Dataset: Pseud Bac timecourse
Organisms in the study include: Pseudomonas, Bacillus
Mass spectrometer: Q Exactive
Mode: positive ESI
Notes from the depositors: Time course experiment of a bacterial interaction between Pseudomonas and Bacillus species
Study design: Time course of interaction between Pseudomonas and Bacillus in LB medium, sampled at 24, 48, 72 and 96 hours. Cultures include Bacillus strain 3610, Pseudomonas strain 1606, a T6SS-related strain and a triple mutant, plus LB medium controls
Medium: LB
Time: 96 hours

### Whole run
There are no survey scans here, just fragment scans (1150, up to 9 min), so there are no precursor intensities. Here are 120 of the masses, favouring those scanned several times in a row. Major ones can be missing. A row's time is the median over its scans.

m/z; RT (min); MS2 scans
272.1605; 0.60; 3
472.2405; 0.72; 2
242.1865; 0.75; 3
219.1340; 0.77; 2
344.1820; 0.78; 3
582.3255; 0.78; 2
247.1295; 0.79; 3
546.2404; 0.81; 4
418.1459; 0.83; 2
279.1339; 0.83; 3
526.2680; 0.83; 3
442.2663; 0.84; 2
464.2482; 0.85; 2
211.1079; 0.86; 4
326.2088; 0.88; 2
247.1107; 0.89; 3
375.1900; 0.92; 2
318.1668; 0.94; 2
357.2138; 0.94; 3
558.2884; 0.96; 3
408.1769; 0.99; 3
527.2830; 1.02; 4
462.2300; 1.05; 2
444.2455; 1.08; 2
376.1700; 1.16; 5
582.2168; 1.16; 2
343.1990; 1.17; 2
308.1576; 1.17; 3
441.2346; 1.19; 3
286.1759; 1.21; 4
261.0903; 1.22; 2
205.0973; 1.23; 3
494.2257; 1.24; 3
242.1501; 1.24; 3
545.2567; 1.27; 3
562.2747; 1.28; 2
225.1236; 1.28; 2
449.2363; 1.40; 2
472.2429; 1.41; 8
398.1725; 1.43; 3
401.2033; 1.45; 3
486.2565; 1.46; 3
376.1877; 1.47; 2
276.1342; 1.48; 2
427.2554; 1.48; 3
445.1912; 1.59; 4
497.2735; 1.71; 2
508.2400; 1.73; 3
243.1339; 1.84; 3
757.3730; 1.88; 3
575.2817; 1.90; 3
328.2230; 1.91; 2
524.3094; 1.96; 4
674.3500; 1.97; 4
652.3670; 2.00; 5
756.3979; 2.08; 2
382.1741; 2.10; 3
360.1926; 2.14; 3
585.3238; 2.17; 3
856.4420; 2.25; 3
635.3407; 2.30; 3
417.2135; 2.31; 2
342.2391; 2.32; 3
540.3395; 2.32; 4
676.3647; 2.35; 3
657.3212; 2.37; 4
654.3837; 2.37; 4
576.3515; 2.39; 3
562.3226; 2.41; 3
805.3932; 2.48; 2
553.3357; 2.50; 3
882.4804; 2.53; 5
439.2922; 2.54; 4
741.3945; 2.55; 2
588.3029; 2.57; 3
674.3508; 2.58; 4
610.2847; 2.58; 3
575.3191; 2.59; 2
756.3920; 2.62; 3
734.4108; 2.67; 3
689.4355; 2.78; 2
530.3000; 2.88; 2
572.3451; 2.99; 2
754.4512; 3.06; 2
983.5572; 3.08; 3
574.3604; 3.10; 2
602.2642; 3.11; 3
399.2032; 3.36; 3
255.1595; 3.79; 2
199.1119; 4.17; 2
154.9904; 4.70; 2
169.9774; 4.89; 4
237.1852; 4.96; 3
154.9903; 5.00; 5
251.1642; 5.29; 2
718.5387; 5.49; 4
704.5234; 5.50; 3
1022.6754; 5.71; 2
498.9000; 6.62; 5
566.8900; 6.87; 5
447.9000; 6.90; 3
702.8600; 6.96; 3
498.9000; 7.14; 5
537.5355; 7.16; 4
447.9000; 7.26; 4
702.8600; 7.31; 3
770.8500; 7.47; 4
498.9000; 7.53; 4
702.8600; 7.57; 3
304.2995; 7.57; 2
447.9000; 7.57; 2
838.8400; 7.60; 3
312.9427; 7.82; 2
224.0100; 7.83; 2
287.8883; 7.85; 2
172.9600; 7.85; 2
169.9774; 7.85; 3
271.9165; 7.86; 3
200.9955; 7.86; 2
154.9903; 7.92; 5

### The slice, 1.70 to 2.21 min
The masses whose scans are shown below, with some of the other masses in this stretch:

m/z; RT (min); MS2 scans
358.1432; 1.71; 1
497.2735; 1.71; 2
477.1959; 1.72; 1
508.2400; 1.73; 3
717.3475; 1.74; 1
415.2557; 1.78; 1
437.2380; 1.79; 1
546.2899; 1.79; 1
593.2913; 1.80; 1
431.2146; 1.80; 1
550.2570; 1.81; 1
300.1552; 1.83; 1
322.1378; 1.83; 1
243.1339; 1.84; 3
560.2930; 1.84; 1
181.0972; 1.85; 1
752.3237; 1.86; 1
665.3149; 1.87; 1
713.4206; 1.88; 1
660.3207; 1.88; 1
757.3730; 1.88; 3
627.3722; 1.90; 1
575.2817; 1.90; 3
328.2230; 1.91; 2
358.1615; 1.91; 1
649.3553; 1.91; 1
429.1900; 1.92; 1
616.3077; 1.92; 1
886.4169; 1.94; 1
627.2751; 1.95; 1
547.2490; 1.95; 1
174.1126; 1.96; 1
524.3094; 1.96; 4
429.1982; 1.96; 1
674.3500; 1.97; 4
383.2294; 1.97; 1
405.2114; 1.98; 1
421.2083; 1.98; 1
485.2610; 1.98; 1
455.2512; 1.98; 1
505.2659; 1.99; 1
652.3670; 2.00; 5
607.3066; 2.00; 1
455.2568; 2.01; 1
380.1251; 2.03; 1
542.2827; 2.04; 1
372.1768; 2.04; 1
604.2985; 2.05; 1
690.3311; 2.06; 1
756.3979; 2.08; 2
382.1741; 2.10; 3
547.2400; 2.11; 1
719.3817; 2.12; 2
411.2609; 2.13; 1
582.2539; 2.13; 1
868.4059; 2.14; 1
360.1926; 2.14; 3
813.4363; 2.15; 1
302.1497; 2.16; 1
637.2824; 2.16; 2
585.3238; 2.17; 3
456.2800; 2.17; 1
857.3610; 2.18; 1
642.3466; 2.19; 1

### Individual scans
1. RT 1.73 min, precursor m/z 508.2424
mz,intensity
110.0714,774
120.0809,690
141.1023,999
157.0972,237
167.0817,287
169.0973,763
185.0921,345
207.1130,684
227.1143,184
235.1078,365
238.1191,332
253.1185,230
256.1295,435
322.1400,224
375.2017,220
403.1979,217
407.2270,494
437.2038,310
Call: C23H34N5O8+; most likely C23H33N5O8 as [M+H]+. No structure assigned. Confidence 0.98.
Peak assignments:
  437.2038 = C20H29N4O7+
  403.1979 = C20H27N4O5+
  322.1400 = C15H20N3O5+
  256.1295 = C11H18N3O4+
  253.1185 = C12H17N2O4+
  238.1191 = C11H16N3O3+
  235.1078 = C12H15N2O3+
  227.1143 = C9H15N4O3+
  207.1130 = C11H15N2O2+
  185.0921 = C8H13N2O3+
  169.0973 = C8H13N2O2+
  167.0817 = C8H11N2O2+
  157.0972 = C7H13N2O2+
  141.1023 = C7H13N2O+
  120.0809 = C8H10N+
  110.0714 = C5H8N3+
Candidates for C23H33N5O8 [M+H]+, with the chance of each:
  0.20 CC(N)C(=O)N1CCCC1C(=O)NC(CO)C(=O)NC(Cc1ccccc1)C(=O)NC(CO)C(=O)O (in silico)
  0.80 not listed

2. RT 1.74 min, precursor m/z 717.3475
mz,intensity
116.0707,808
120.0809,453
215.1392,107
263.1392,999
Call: By mass alone: 120.0809 C8H10N+, 116.0707 C5H10NO2+. No confident formula. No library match.

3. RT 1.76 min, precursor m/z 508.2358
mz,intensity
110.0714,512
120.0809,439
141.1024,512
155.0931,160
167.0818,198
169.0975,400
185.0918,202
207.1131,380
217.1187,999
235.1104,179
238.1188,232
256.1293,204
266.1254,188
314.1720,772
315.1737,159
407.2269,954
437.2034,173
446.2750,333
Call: By mass alone: 169.0975 C8H13N2O2+, 167.0818 C8H11N2O2+, 141.1024 C7H13N2O+, 120.0809 C8H10N+, 110.0714 C5H8N3+. No confident formula. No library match.

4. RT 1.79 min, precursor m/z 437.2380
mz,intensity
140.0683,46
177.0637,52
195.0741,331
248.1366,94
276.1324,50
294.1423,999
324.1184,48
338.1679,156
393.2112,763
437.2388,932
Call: C19H34N4NaO6+; most likely C19H34N4O6 as [M+Na]+. No structure assigned. Confidence 0.99.
Peak assignments:
  437.2388 = precursor
  393.2112 = C17H30N4NaO5+
  338.1679 = C14H25N3NaO5+
  324.1184 = C12H19N3NaO6+
  294.1423 = C12H21N3NaO4+
  276.1324 = C12H19N3NaO3+
  248.1366 = C11H19N3NaO2+
  195.0741 = C7H12N2NaO3+
  177.0637 = C7H10N2NaO2+
  140.0683 = C5H11NNaO2+
Candidates for C19H34N4O6 [M+Na]+, with the chance of each:
  0.12 CC(C)C(NC(=O)C(NC(=O)C1CCCN1C(=O)C(N)C(C)O)C(C)C)C(=O)O (in silico)
  0.04 CC(C)C(N)C(=O)N1CCCC1C(=O)NC(C(=O)NC(C(=O)O)C(C)C)C(C)O (in silico)
  0.84 not listed

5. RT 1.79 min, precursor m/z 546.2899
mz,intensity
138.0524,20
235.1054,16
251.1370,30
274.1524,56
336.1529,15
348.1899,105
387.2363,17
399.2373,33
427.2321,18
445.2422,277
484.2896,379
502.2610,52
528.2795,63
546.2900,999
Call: C25H41N5NaO7+; most likely C25H41N5O7 as [M+Na]+. No structure assigned. Confidence 1.00.
Peak assignments:
  546.2900 = precursor
  528.2795 = C25H39N5NaO6+
  484.2896 = C24H39N5NaO4+
  445.2422 = C21H34N4NaO5+
  427.2321 = C21H32N4NaO4+
  348.1899 = C16H27N3NaO4+
  251.1370 = C11H20N2NaO3+
  235.1054 = C10H16N2NaO3+
  138.0524 = C5H9NNaO2+

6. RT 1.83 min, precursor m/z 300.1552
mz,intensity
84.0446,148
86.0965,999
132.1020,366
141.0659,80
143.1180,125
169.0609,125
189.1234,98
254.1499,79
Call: Composition C13H22N3O5+; not identified further. Confidence 1.00.
Peak assignments:
  254.1499 = C12H20N3O3+
  189.1234 = C8H17N2O3+
  169.0609 = C7H9N2O3+
  143.1180 = C7H15N2O+
  141.0659 = C6H9N2O2+
  132.1020 = C6H14NO2+
  86.0965 = C5H12N+
  84.0446 = C4H6NO+

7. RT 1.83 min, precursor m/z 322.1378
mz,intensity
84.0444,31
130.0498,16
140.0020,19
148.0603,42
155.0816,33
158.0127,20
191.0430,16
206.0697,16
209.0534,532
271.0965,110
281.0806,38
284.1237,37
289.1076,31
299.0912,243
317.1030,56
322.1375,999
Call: C13H21N3NaO5+; most likely C13H21N3O5 as [M+Na]+. No structure assigned. Confidence 0.98.
Peak assignments:
  322.1375 = precursor
  284.1237 = C12H18N3O5+
  209.0534 = C7H10N2NaO4+
  155.0816 = C7H11N2O2+
  148.0603 = C5H10NO4+
  84.0444 = C4H6NO+

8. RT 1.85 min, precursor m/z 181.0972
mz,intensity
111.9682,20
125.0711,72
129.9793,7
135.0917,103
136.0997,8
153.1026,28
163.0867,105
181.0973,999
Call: Composition C9H13N2O2+; not identified further. May be an in-source fragment. Confidence 0.99.
Peak assignments:
  181.0973 = precursor
  163.0867 = C9H11N2O+
  153.1026 = C8H13N2O+
  135.0917 = C8H11N2+
  125.0711 = C6H9N2O+

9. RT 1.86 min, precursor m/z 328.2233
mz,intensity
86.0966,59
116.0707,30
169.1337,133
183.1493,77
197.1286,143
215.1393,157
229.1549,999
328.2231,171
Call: C16H30N3O4+; most likely C16H29N3O4 as [M+H]+. No structure assigned. Confidence 0.99.
Peak assignments:
  328.2231 = precursor
  229.1549 = C11H21N2O3+
  215.1393 = C10H19N2O3+
  197.1286 = C10H17N2O2+
  183.1493 = C10H19N2O+
  169.1337 = C9H17N2O+
  86.0966 = C5H12N+
Candidates for C16H29N3O4 [M+H]+, with the chance of each:
  0.50 Diprotin B, CC(C)CC(NC(=O)C1CCCN1C(=O)C(N)C(C)C)C(=O)O
  0.31 CCC(C)C(NC(=O)C1CCCN1C(=O)C(N)C(C)C)C(=O)O
  0.19 not listed

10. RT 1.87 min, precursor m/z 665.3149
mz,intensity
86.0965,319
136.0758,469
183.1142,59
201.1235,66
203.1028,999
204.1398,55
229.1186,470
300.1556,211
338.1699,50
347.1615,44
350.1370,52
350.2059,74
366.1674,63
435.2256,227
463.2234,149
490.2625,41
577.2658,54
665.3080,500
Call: By mass alone: 136.0758 C8H10NO+, 86.0965 C5H12N+. No confident formula. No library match.

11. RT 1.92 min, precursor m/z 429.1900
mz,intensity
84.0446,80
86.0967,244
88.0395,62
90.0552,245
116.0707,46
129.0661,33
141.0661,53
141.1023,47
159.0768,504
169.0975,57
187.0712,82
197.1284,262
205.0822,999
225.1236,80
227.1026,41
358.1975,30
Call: By mass alone: 169.0975 C8H13N2O2+, 159.0768 C6H11N2O3+, 141.0661 C6H9N2O2+, 90.0552 C3H8NO2+, 88.0395 C3H6NO2+, 86.0967 C5H12N+, 84.0446 C4H6NO+. Formula candidates: C16H33N2O9S+, score 0.09. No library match.

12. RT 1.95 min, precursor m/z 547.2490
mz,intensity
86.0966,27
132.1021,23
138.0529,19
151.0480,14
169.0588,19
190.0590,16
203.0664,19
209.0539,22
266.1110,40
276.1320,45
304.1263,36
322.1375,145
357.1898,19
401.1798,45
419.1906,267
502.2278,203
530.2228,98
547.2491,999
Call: C23H36N6NaO8+; most likely C23H36N6O8 as [M+Na]+. No structure assigned. Confidence 0.98.
Peak assignments:
  547.2491 = precursor
  530.2228 = C23H33N5NaO8+
  502.2278 = C22H33N5NaO7+
  276.1320 = C12H19N3NaO3+
  203.0664 = C7H11N2O5+
  190.0590 = C7H9N3NaO2+
  169.0588 = C5H10N2NaO3+
  151.0480 = C5H8N2NaO2+
  138.0529 = C5H9NNaO2+
  132.1021 = C6H14NO2+
  86.0966 = C5H12N+
Candidates for C23H36N6O8 [M+Na]+, with the chance of each:
  0.08 CCC(C)C(NC(=O)CNC(=O)C1CCC(=O)N1)C(=O)N1CCCC1C(=O)NC(CCC(N)=O)C(=O)O (in silico)
  0.03 CC(C)CC(NC(=O)CNC(=O)C1CCC(=O)N1)C(=O)N1CCCC1C(=O)NC(CCC(N)=O)C(=O)O (in silico)
  0.89 not listed

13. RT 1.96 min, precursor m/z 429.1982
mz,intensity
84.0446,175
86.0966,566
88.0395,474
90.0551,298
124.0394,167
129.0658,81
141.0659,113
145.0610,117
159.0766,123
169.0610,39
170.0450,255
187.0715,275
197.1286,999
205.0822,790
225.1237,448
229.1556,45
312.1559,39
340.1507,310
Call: C18H29N4O8+; most likely C18H28N4O8 as [M+H]+. No structure assigned. Confidence 0.99.
Peak assignments:
  340.1507 = C15H22N3O6+
  229.1556 = C11H21N2O3+
  225.1237 = C11H17N2O3+
  205.0822 = C7H13N2O5+
  197.1286 = C10H17N2O2+
  187.0715 = C7H11N2O4+
  170.0450 = C7H8NO4+
  159.0766 = C6H11N2O3+
  145.0610 = C5H9N2O3+
  141.0659 = C6H9N2O2+
  129.0658 = C5H9N2O2+
  124.0394 = C6H6NO2+
  90.0551 = C3H8NO2+
  88.0395 = C3H6NO2+
  86.0966 = C5H12N+
  84.0446 = C4H6NO+

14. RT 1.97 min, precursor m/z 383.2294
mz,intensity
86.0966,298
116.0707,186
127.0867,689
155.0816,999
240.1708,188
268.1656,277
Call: C18H31N4O5+; most likely C18H30N4O5 as [M+H]+. No structure assigned. Confidence 0.98.
Peak assignments:
  268.1656 = C13H22N3O3+
  240.1708 = C12H22N3O2+
  155.0816 = C7H11N2O2+
  127.0867 = C6H11N2O+
  116.0707 = C5H10NO2+
  86.0966 = C5H12N+
Candidates for C18H30N4O5 [M+H]+, with the chance of each:
  0.18 CCC(C)C(NC(=O)C1CCCN1C(=O)CN)C(=O)N1CCCC1C(=O)O
  0.08 CC(C)CC(NC(=O)C1CCCN1C(=O)CN)C(=O)N1CCCC1C(=O)O (in silico)
  0.74 not listed

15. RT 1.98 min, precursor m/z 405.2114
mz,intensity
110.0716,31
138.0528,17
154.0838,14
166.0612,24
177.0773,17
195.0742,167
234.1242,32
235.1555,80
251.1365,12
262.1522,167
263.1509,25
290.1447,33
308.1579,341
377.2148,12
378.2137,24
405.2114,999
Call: Elutes with scan 14, and together they fit one molecule, C18H30N4O5, as [M+H]+ there and [M+Na]+ here. That would make the ion C18H30N4NaO5+.
Peak assignments:
  405.2114 = precursor
  308.1579 = C13H23N3NaO4+
  262.1522 = C12H21N3NaO2+
  235.1555 = C12H19N4O+
  234.1242 = C12H16N3O2+
  195.0742 = C7H12N2NaO3+
  177.0773 = C8H9N4O+
  166.0612 = C7H8N3O2+
  154.0838 = C6H13NNaO2+
  138.0528 = C5H9NNaO2+
  110.0716 = C5H8N3+

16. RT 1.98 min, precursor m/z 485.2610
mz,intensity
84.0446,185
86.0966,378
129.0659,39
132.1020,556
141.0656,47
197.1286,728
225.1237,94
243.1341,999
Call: Ion formula probably C22H37N4O8+. Confidence 0.90.
Peak assignments:
  243.1341 = C11H19N2O4+
  225.1237 = C11H17N2O3+
  197.1286 = C10H17N2O2+
  141.0656 = C6H9N2O2+
  132.1020 = C6H14NO2+
  86.0966 = C5H12N+
  84.0446 = C4H6NO+

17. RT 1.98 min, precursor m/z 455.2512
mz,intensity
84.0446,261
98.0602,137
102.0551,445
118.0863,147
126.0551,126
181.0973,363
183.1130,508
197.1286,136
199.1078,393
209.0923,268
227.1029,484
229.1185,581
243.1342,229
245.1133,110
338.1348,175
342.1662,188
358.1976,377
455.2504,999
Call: Ion formula probably C21H35N4O7+. This spectrum alone may not be enough to confirm it. Confidence 0.54.
Peak assignments:
  455.2504 = precursor
  358.1976 = C16H28N3O6+
  342.1662 = C15H24N3O6+
  338.1348 = C15H20N3O6+
  245.1133 = C10H17N2O5+
  243.1342 = C11H19N2O4+
  229.1185 = C10H17N2O4+
  227.1029 = C10H15N2O4+
  209.0923 = C10H13N2O3+
  199.1078 = C9H15N2O3+
  197.1286 = C10H17N2O2+
  183.1130 = C9H15N2O2+
  181.0973 = C9H13N2O2+
  126.0551 = C6H8NO2+
  118.0863 = C5H12NO2+
  102.0551 = C4H8NO2+
  98.0602 = C5H8NO+
  84.0446 = C4H6NO+

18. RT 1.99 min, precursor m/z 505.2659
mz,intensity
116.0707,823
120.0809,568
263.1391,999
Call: Composition C25H37N4O7+; not identified further. Confidence 1.00.
Peak assignments:
  263.1391 = C14H19N2O3+
  120.0809 = C8H10N+
  116.0707 = C5H10NO2+

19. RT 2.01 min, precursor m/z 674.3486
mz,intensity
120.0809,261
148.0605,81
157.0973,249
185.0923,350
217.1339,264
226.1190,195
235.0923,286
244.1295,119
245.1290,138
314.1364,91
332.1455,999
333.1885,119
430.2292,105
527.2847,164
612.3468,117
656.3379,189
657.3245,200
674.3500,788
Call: C30H49N7NaO9+; most likely C30H49N7O9 as [M+Na]+. No structure assigned. This ion alone may not settle the call. Confidence 0.91.
Peak assignments:
  674.3500 = precursor
  657.3245 = C30H46N6NaO9+
  656.3379 = C30H47N7NaO8+
  612.3468 = C29H47N7NaO6+
  226.1190 = C10H16N3O3+
  217.1339 = C13H17N2O+
  185.0923 = C8H13N2O3+
  157.0973 = C7H13N2O2+
  148.0605 = C5H10NO4+
  120.0809 = C8H10N+

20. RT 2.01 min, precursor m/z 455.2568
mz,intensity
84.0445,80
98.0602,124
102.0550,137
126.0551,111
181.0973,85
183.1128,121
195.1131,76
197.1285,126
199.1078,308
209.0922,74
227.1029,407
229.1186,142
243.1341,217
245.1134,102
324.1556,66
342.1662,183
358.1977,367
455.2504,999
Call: By mass alone: 126.0551 C6H8NO2+, 102.0550 C4H8NO2+, 98.0602 C5H8NO+, 84.0445 C4H6NO+. Formula candidates: C23H39N2O5S+, score 0.16. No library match.

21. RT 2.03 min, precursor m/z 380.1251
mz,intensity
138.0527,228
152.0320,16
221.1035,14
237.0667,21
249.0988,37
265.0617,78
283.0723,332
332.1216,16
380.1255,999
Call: C15H23N3NaO5S+; most likely C15H23N3O5S as [M+Na]+. No structure assigned. Confidence 0.99.
Peak assignments:
  380.1255 = precursor
  332.1216 = C14H19N3NaO5+
  283.0723 = C10H16N2NaO4S+
  265.0617 = C10H14N2NaO3S+
  237.0667 = C9H14N2NaO2S+
  152.0320 = C5H7NNaO3+
  138.0527 = C5H9NNaO2+
Candidates for C15H23N3O5S [M+Na]+, with the chance of each:
  0.20 CSCCC(NC(=O)C1CCC(=O)N1)C(=O)N1CCCC1C(=O)O (in silico)
  0.80 not listed

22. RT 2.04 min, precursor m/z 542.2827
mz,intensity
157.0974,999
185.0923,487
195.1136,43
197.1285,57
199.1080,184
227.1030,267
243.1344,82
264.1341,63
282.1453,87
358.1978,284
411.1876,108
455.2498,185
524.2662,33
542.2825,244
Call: C24H40N5O9+; most likely C24H39N5O9 as [M+H]+. No structure assigned. Confidence 1.00.
Peak assignments:
  542.2825 = precursor
  455.2498 = C21H35N4O7+
  411.1876 = C18H27N4O7+
  358.1978 = C16H28N3O6+
  282.1453 = C13H20N3O4+
  264.1341 = C13H18N3O3+
  243.1344 = C11H19N2O4+
  227.1030 = C10H15N2O4+
  199.1080 = C9H15N2O3+
  197.1285 = C10H17N2O2+
  195.1136 = C10H15N2O2+
  185.0923 = C8H13N2O3+
  157.0974 = C7H13N2O2+
Candidates for C24H39N5O9 [M+H]+, with the chance of each:
  0.12 CC(C)CC(NC(=O)C(CCC(=O)O)NC(=O)C1CCCN1C(=O)C1CCCN1C(=O)C(N)CO)C(=O)O (in silico)
  0.08 CCC(C)C(NC(=O)C(CCC(=O)O)NC(=O)C1CCCN1C(=O)C1CCCN1C(=O)C(N)CO)C(=O)O (in silico)
  0.80 not listed

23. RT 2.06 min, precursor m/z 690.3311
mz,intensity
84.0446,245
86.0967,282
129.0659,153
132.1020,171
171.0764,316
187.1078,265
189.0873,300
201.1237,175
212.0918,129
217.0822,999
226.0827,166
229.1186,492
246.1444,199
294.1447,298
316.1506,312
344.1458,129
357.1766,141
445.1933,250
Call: Ion formula probably C28H48N7O13+. Confidence 0.59.
Peak assignments:
  294.1447 = C14H20N3O4+
  246.1444 = C10H20N3O4+
  229.1186 = C10H17N2O4+
  217.0822 = C8H13N2O5+
  212.0918 = C10H14NO4+
  201.1237 = C9H17N2O3+
  189.0873 = C7H13N2O4+
  187.1078 = C8H15N2O3+
  171.0764 = C7H11N2O3+
  132.1020 = C6H14NO2+
  129.0659 = C5H9N2O2+
  86.0967 = C5H12N+
  84.0446 = C4H6NO+

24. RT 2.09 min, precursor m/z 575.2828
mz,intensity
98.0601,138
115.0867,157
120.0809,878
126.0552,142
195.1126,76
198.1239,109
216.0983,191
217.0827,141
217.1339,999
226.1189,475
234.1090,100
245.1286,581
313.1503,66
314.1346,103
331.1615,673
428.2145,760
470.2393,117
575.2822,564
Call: Likely NC(=O)CCC(NC(=O)C1CCCN1C(=O)C1CCCN1C(=O)C(N)Cc1ccccc1)C(=O)NC(CO)C(=O)O or a close isomer (C27H38N6O8, [M+H]+). Confidence 0.79. Likely class: Polypeptides.
Peak assignments:
  575.2822 = precursor
  470.2393 = C24H32N5O5+
  428.2145 = C18H30N5O7+
  331.1615 = C13H23N4O6+
  314.1346 = C13H20N3O6+
  313.1503 = C13H21N4O5+
  245.1286 = C14H17N2O2+
  234.1090 = C8H16N3O5+
  226.1189 = C10H16N3O3+
  217.1339 = C13H17N2O+
  216.0983 = C8H14N3O4+
  198.1239 = C9H16N3O2+
  195.1126 = C10H15N2O2+
  126.0552 = C6H8NO2+
  120.0809 = C8H10N+
  115.0867 = C5H11N2O+
  98.0601 = C5H8NO+

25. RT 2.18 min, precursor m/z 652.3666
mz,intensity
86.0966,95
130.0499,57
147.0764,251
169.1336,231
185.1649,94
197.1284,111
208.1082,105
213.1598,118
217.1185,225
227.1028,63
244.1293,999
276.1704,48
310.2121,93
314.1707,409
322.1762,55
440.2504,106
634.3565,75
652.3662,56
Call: Elutes with scan 19, and together they fit one molecule, C30H49N7O9, as [M+Na]+ there and [M+H]+ here. That would make the ion C30H50N7O9+.
Peak assignments:
  652.3662 = precursor
  634.3565 = C30H48N7O8+
  440.2504 = C20H34N5O6+
  314.1707 = C14H24N3O5+
  310.2121 = C16H28N3O3+
  276.1704 = C15H22N3O2+
  244.1293 = C10H18N3O4+
  227.1028 = C10H15N2O4+
  217.1185 = C9H17N2O4+
  213.1598 = C11H21N2O2+
  208.1082 = C10H14N3O2+
  197.1284 = C10H17N2O2+
  185.1649 = C10H21N2O+
  169.1336 = C9H17N2O+
  147.0764 = C5H11N2O3+
  130.0499 = C5H8NO3+
  86.0966 = C5H12N+

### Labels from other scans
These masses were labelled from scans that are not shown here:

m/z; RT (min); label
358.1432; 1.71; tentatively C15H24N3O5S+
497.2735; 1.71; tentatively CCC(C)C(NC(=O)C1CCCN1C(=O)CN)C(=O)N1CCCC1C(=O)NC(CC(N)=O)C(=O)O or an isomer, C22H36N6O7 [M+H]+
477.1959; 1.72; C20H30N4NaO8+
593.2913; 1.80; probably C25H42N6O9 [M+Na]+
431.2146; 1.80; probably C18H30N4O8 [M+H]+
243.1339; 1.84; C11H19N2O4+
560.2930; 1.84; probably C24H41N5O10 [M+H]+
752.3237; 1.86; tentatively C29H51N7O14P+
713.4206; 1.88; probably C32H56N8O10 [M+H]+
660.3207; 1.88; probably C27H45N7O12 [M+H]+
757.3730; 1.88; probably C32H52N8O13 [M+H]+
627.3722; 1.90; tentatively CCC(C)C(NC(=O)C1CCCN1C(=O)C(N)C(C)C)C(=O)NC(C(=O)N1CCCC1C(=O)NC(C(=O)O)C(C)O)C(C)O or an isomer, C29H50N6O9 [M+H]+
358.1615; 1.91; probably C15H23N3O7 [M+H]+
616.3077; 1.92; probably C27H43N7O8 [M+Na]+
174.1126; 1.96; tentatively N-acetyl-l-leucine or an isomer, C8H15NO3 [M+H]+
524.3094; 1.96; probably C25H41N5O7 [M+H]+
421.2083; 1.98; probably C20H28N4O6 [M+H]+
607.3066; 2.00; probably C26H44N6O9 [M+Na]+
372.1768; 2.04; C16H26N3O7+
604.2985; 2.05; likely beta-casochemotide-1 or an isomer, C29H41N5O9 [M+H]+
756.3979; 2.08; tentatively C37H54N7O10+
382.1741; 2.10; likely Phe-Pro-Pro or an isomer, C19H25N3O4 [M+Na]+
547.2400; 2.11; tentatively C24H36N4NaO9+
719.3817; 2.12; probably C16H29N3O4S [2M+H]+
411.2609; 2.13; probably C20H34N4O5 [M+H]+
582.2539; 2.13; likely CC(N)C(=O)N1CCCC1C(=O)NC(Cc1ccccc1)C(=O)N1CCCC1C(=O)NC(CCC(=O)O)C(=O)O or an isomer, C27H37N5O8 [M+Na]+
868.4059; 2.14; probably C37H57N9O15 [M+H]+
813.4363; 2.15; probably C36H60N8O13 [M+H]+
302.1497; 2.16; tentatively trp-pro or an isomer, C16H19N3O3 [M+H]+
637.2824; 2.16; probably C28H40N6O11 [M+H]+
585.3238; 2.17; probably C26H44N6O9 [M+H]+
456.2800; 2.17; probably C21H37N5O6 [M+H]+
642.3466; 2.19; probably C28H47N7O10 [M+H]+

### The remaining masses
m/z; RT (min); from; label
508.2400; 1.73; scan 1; probably C23H33N5O8 [M+H]+
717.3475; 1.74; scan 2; unknown
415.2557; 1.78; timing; probably [M+H]+ of the molecule that gives 437.2380 (C19H34N4O6)
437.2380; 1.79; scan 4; probably C19H34N4O6 [M+Na]+
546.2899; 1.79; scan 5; probably C25H41N5O7 [M+Na]+
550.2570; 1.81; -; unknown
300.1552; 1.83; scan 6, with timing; probably [M+H]+ of the molecule that gives 322.1378 (C13H21N3O5)
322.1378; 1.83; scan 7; probably C13H21N3O5 [M+Na]+
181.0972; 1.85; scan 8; C9H13N2O2+
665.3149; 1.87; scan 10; unknown
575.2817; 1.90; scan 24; likely NC(=O)CCC(NC(=O)C1CCCN1C(=O)C1CCCN1C(=O)C(N)Cc1ccccc1)C(=O)NC(CO)C(=O)O or an isomer, C27H38N6O8 [M+H]+
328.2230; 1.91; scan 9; probably C16H29N3O4 [M+H]+
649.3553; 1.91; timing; probably [M+Na]+ of the molecule that gives 627.3722 (C29H50N6O9)
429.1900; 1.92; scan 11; unknown
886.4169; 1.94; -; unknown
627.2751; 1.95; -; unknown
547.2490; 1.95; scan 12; probably C23H36N6O8 [M+Na]+
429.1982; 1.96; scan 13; probably C18H28N4O8 [M+H]+
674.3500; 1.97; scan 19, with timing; probably [M+Na]+ of the molecule that gives 652.3670 (C30H49N7O9)
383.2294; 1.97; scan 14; probably C18H30N4O5 [M+H]+
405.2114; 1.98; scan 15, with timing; probably [M+Na]+ of the molecule that gives 383.2294 (C18H30N4O5)
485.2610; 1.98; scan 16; tentatively C22H37N4O8+
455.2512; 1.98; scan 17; tentatively C21H35N4O7+
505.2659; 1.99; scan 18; C25H37N4O7+
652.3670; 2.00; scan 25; probably C30H49N7O9 [M+H]+
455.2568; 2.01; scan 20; unknown
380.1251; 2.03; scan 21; probably C15H23N3O5S [M+Na]+
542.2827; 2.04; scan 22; probably C24H39N5O9 [M+H]+
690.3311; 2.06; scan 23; tentatively C28H48N7O13+
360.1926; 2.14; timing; probably [M+H]+ of the molecule that gives 382.1741 (likely Phe-Pro-Pro or an isomer)
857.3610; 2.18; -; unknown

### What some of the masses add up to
- At 1.79 min, 2 masses probably come from one molecule, C19H34N4O6: 437.2380 [M+Na]+ and 415.2557 [M+H]+.
- At 1.83 min, 2 masses probably come from one molecule, C13H21N3O5: 322.1378 [M+Na]+ and 300.1552 [M+H]+.
- At 1.90 min, 2 masses probably come from one molecule, tentatively CCC(C)C(NC(=O)C1CCCN1C(=O)C(N)C(C)C)C(=O)NC(C(=O)N1CCCC1C(=O)NC(C(=O)O)C(C)O)C(C)O or an isomer (C29H50N6O9): 627.3722 [M+H]+ and 649.3553 [M+Na]+.
- At 1.97 min, 2 masses probably come from one molecule, C18H30N4O5: 383.2294 [M+H]+ and 405.2114 [M+Na]+.
- At 2.00 min, 2 masses probably come from one molecule, C30H49N7O9: 652.3670 [M+H]+ and 674.3500 [M+Na]+.
- At 2.10 min, 2 masses probably come from one molecule, likely Phe-Pro-Pro or an isomer (C19H25N3O4): 382.1741 [M+Na]+ and 360.1926 [M+H]+.